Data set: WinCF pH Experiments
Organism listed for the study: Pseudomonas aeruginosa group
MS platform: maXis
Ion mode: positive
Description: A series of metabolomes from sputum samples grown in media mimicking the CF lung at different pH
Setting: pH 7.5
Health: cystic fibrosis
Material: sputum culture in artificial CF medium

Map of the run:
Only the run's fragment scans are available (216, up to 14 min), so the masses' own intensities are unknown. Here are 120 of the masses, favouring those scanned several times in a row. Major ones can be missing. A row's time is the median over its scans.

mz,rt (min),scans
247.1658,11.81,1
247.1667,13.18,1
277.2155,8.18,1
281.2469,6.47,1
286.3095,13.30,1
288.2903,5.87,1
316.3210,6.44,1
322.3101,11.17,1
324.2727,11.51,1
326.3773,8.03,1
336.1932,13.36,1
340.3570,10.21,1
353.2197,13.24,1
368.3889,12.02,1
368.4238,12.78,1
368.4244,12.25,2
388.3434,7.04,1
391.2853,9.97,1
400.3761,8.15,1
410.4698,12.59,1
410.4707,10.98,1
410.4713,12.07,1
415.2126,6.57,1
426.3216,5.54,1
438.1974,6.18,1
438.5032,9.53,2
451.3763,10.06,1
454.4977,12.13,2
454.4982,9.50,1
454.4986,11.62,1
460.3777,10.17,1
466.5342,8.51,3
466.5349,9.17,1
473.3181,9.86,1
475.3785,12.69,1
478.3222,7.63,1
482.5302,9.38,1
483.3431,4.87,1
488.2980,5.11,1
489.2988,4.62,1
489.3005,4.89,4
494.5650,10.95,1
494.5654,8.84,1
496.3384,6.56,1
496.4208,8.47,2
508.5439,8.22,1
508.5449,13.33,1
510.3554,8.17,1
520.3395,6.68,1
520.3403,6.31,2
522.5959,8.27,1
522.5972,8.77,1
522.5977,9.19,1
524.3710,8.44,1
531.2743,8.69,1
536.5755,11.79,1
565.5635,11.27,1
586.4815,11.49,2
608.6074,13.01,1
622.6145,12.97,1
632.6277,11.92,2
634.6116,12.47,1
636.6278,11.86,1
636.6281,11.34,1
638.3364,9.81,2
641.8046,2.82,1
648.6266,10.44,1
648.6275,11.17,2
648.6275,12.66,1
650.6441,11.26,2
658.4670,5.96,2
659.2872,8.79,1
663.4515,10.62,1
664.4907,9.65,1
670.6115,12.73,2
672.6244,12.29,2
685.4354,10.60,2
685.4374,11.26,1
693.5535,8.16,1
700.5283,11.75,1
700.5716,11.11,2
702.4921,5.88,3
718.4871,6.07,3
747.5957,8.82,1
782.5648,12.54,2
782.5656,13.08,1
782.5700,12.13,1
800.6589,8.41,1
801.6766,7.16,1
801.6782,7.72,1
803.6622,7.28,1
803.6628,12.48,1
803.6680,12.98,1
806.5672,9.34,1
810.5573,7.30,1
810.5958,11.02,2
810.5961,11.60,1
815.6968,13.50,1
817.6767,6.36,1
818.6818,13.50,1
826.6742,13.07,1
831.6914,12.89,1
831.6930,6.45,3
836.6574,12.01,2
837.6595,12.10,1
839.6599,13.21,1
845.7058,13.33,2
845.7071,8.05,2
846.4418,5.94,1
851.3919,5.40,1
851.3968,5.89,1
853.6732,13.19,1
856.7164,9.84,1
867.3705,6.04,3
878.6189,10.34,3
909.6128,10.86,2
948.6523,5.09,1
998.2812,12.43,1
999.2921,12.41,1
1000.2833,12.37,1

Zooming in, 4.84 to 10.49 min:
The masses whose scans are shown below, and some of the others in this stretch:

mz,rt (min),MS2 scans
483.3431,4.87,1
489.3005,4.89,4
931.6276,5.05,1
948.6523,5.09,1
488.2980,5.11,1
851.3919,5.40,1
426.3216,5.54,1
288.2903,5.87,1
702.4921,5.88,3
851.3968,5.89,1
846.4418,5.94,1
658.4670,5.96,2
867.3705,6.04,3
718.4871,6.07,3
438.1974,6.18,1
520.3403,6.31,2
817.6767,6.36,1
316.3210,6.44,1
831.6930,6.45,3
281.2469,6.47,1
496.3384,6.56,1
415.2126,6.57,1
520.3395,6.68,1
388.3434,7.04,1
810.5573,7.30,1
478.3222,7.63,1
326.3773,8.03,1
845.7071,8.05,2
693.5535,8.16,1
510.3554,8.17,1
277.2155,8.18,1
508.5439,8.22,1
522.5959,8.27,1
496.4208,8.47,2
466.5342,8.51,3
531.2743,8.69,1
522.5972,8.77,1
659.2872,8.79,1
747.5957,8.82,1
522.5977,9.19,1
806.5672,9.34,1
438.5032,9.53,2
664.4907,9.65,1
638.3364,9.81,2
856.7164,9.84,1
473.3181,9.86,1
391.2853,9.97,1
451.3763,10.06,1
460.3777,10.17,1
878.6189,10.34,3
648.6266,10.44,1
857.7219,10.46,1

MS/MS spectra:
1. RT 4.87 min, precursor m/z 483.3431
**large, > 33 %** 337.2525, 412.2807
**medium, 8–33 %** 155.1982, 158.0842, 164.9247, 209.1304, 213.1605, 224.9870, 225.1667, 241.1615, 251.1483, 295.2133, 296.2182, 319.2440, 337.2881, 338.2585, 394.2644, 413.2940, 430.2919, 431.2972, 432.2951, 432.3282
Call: glycocholic acid, CC(CCC(=O)NCC(=O)O)C1CCC2C3C(O)CC4CC(O)CCC4(C)C3CC(O)C12C or a close isomer (C26H43NO6, [M+NH4]+). Class: Steroids and steroid derivatives.
Ranked candidates for C26H43NO6 [M+NH4]+: 0.44 glycocholic acid, CC(CCC(=O)NCC(=O)O)C1CCC2C3C(O)CC4CC(O)CCC4(C)C3CC(O)C12C | 0.08 CC(CCC(=O)NCC(=O)O)C1CCC2C3(O)CCC4CC(O)CCC4(C)C3CC(O)C12C | 0.04 CC(CCC(=O)NCC(=O)O)C1CCC2C3CC(O)C4CC(O)CCC4(C)C3CC(O)C12C | 0.03 CC(CCC(=O)NCC(=O)O)C1CCC2C3CC(O)C4C(O)CCCC4(C)C3CC(O)C12C | 0.41 other

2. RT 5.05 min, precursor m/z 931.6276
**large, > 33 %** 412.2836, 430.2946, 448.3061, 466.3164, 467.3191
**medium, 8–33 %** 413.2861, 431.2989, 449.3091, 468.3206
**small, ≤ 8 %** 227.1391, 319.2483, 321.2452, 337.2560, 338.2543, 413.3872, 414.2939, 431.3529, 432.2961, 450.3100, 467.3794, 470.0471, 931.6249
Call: Composition C52H87N2O12+; not identified further. Class: Steroids and steroid derivatives.

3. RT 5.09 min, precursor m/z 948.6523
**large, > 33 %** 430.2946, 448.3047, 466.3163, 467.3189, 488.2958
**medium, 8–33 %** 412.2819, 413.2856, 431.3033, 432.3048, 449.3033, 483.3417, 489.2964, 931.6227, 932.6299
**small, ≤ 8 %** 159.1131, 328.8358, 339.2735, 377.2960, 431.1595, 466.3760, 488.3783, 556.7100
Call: Composition C52H90N3O12+; not identified further. This ion alone may not settle the call.

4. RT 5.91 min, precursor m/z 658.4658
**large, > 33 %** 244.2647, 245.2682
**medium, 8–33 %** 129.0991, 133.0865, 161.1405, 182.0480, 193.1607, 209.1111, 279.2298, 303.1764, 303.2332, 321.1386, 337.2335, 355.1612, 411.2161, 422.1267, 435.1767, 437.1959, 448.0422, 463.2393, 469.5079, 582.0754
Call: Small ions: 161.1405 C6H17N4O+, 133.0865 C6H13O3+.

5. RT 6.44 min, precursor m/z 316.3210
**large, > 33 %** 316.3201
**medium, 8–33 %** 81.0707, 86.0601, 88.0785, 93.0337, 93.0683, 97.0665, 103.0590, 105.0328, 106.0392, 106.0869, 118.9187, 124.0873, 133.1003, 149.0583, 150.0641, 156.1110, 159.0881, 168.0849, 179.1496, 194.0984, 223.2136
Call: Ion formula probably C19H42NO2+.

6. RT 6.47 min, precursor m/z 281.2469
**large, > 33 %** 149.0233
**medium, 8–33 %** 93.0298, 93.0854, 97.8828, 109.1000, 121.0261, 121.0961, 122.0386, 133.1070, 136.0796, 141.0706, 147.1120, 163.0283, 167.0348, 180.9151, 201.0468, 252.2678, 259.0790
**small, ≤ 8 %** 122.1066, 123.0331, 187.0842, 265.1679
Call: Ion formula probably C18H33O2+. This scan alone may not settle the call. Much of the strong signal is not assigned to this ion.

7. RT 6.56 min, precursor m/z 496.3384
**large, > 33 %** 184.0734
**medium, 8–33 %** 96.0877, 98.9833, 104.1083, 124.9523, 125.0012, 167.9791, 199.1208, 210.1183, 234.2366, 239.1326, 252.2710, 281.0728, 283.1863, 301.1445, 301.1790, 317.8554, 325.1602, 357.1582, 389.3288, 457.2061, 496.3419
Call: Fragments are those of a lysophosphatidylcholine. Mass fits LPC 16:0, C24H50NO7P, as [M+H]+. The spectrum gives chain length, not branching or attachment site.

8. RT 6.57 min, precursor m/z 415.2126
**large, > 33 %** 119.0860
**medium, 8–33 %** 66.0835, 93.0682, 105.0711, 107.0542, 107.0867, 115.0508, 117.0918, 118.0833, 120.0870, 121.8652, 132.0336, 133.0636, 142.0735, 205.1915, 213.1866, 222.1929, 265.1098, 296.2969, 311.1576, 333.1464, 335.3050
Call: Ion formula probably C24H31O6+. Much of the strong signal is not assigned to this ion.

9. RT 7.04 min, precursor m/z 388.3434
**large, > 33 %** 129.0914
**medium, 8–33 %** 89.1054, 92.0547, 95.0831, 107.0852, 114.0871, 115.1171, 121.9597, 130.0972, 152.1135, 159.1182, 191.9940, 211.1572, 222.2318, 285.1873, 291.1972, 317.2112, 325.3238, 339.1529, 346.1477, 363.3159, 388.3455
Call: Small ions: 129.0914 C7H13O2+, 107.0852 C8H11+.

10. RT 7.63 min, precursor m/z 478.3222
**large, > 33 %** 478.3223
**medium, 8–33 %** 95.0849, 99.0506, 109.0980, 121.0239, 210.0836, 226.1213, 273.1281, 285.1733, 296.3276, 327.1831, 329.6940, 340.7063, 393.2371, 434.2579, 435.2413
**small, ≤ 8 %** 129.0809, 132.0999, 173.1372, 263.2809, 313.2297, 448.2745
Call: Ion formula probably C33H40N3+. This scan alone may not settle the call.

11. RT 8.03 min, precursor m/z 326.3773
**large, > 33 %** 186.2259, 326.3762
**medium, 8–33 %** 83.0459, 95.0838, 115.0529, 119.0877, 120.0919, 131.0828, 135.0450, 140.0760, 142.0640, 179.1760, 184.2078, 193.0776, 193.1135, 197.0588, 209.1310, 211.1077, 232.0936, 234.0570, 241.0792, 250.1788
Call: Ion formula probably C22H48N+. This scan alone may not settle the call. Much of the strong signal is not assigned to this ion.

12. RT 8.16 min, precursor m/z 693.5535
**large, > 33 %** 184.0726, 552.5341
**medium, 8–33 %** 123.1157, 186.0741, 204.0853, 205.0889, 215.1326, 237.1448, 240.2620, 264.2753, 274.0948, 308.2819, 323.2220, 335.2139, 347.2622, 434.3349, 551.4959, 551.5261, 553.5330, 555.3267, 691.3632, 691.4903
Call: Mass differences fit C2H8NO4P to 552.5341. Composition C37H78N2O7P+; not identified further. Class: Organic phosphoric acids and derivatives. This scan alone may not settle the call.

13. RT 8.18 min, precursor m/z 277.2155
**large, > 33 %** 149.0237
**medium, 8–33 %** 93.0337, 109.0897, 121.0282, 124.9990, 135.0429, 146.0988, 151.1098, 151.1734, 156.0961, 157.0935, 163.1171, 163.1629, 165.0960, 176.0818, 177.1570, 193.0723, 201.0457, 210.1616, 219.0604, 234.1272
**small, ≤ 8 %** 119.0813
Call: Ion formula probably C18H29O2+. Much of the strong signal is not assigned to this ion.

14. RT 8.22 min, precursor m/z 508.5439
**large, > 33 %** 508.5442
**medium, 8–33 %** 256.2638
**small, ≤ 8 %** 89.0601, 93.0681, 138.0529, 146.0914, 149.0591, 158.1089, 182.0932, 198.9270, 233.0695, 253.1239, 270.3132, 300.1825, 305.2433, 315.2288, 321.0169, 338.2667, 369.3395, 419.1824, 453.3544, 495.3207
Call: Ion formula probably C34H70NO+. This scan alone may not settle the call.

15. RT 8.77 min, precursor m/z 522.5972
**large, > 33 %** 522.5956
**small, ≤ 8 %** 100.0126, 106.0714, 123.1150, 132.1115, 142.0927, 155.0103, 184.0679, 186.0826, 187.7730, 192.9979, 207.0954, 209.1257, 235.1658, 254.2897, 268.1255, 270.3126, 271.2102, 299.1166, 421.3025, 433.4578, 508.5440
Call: Ion formula probably C36H76N+.

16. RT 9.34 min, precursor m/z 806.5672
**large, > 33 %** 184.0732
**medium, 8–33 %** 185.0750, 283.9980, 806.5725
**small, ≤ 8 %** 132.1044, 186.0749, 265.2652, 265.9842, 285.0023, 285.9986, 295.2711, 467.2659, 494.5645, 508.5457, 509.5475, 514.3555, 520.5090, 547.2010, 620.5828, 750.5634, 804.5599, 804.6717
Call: Lipid: PC 38:6 (C46H80NO8P, [M+H]+).

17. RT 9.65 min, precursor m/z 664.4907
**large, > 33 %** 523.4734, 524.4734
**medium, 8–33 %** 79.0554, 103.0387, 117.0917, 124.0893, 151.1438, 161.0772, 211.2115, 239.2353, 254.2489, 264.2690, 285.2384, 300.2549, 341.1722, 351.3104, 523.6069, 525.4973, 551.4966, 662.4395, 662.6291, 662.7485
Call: Fragments are those of a phosphatidylethanolamine. Mass fits PE 30:0, C35H70NO8P, as [M+H]+. Sum composition; the individual chains are not resolved.

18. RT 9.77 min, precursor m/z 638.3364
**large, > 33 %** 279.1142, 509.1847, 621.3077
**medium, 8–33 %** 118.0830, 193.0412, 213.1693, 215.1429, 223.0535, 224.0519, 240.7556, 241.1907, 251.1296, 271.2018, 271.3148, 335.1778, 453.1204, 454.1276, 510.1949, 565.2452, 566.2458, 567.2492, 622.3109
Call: Mass differences fit NH3 to 621.3077. Ion formula probably C33H54NO7P2+.

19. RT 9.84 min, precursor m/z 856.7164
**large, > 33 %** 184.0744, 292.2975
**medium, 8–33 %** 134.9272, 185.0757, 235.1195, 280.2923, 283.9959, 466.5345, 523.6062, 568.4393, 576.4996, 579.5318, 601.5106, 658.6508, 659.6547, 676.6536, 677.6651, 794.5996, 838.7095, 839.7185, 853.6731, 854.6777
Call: ether phosphatidylcholine; PC O-42:2; C50H98NO7P; [M+H]+. Sum composition; the individual chains are not resolved.

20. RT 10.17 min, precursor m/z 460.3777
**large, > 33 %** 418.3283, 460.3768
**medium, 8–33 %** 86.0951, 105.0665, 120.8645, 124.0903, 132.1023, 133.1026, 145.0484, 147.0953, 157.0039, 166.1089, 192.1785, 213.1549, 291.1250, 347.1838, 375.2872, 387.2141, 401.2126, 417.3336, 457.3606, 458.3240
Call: Mass differences fit C3H6 to 418.3283. Ion formula probably C29H50NO3+. Much of the strong signal is not assigned to this ion.

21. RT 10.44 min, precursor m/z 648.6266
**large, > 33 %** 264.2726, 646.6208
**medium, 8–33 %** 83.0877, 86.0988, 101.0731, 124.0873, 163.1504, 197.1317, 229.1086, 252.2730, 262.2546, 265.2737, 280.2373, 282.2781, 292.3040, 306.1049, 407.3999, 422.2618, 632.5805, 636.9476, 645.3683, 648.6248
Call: Ion formula probably C42H82NO3+. Much of the strong signal is not assigned to this ion.

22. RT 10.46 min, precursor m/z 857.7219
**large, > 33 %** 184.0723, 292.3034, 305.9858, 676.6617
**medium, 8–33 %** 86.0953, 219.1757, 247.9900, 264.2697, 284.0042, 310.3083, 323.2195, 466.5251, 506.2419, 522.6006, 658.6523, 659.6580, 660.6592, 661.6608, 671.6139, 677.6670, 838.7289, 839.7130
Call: Mass differences fit H2O to 839.7130. A weak lead: PC O-42:2, C50H98NO7P, [M+H]+. The selected precursor is its M+1 isotope peak.

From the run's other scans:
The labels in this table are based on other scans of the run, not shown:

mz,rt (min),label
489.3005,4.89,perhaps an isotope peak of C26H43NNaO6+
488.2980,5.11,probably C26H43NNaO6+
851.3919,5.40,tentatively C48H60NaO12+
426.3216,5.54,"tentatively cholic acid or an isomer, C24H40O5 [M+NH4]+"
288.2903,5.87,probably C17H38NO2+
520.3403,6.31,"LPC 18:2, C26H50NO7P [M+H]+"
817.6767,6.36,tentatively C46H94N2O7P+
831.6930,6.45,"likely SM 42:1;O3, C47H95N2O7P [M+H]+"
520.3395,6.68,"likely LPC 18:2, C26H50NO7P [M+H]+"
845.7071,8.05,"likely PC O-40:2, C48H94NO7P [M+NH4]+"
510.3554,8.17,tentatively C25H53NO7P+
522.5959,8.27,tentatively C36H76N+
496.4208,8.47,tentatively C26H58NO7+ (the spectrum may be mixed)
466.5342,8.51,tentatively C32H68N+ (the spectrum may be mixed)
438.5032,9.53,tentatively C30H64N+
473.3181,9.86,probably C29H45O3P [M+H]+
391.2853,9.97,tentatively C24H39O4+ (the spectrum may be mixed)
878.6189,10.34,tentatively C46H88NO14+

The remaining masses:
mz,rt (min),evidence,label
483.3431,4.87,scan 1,"glycocholic acid or an isomer, C26H43NO6 [M+NH4]+"
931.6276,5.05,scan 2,C52H87N2O12+
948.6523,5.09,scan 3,probably C52H90N3O12+
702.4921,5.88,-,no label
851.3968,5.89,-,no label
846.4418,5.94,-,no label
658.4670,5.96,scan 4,no label
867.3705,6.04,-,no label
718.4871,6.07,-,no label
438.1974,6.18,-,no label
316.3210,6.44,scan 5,tentatively C19H42NO2+
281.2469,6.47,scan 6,tentatively C18H33O2+ (the spectrum may be mixed)
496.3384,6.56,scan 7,"LPC 16:0, C24H50NO7P [M+H]+"
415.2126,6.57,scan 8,tentatively C24H31O6+ (the spectrum may be mixed)
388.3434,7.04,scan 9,no label
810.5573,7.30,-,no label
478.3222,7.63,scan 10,tentatively C33H40N3+
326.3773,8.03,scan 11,tentatively C22H48N+ (the spectrum may be mixed)
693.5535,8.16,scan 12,probably C37H78N2O7P+
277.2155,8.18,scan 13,tentatively C18H29O2+ (the spectrum may be mixed)
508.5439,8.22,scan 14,tentatively C34H70NO+
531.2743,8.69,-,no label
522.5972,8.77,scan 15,tentatively C36H76N+
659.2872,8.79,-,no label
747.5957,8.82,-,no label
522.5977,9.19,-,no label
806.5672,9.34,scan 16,"PC 38:6, C46H80NO8P [M+H]+"
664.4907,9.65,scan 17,"PE 30:0, C35H70NO8P [M+H]+"
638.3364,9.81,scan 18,tentatively C33H54NO7P2+
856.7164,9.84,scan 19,"PC O-42:2, C50H98NO7P [M+H]+"
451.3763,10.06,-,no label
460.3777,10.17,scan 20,tentatively C29H50NO3+ (the spectrum may be mixed)
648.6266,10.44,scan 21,tentatively C42H82NO3+ (the spectrum may be mixed)
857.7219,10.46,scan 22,perhaps an isotope peak of C50H99NO7P+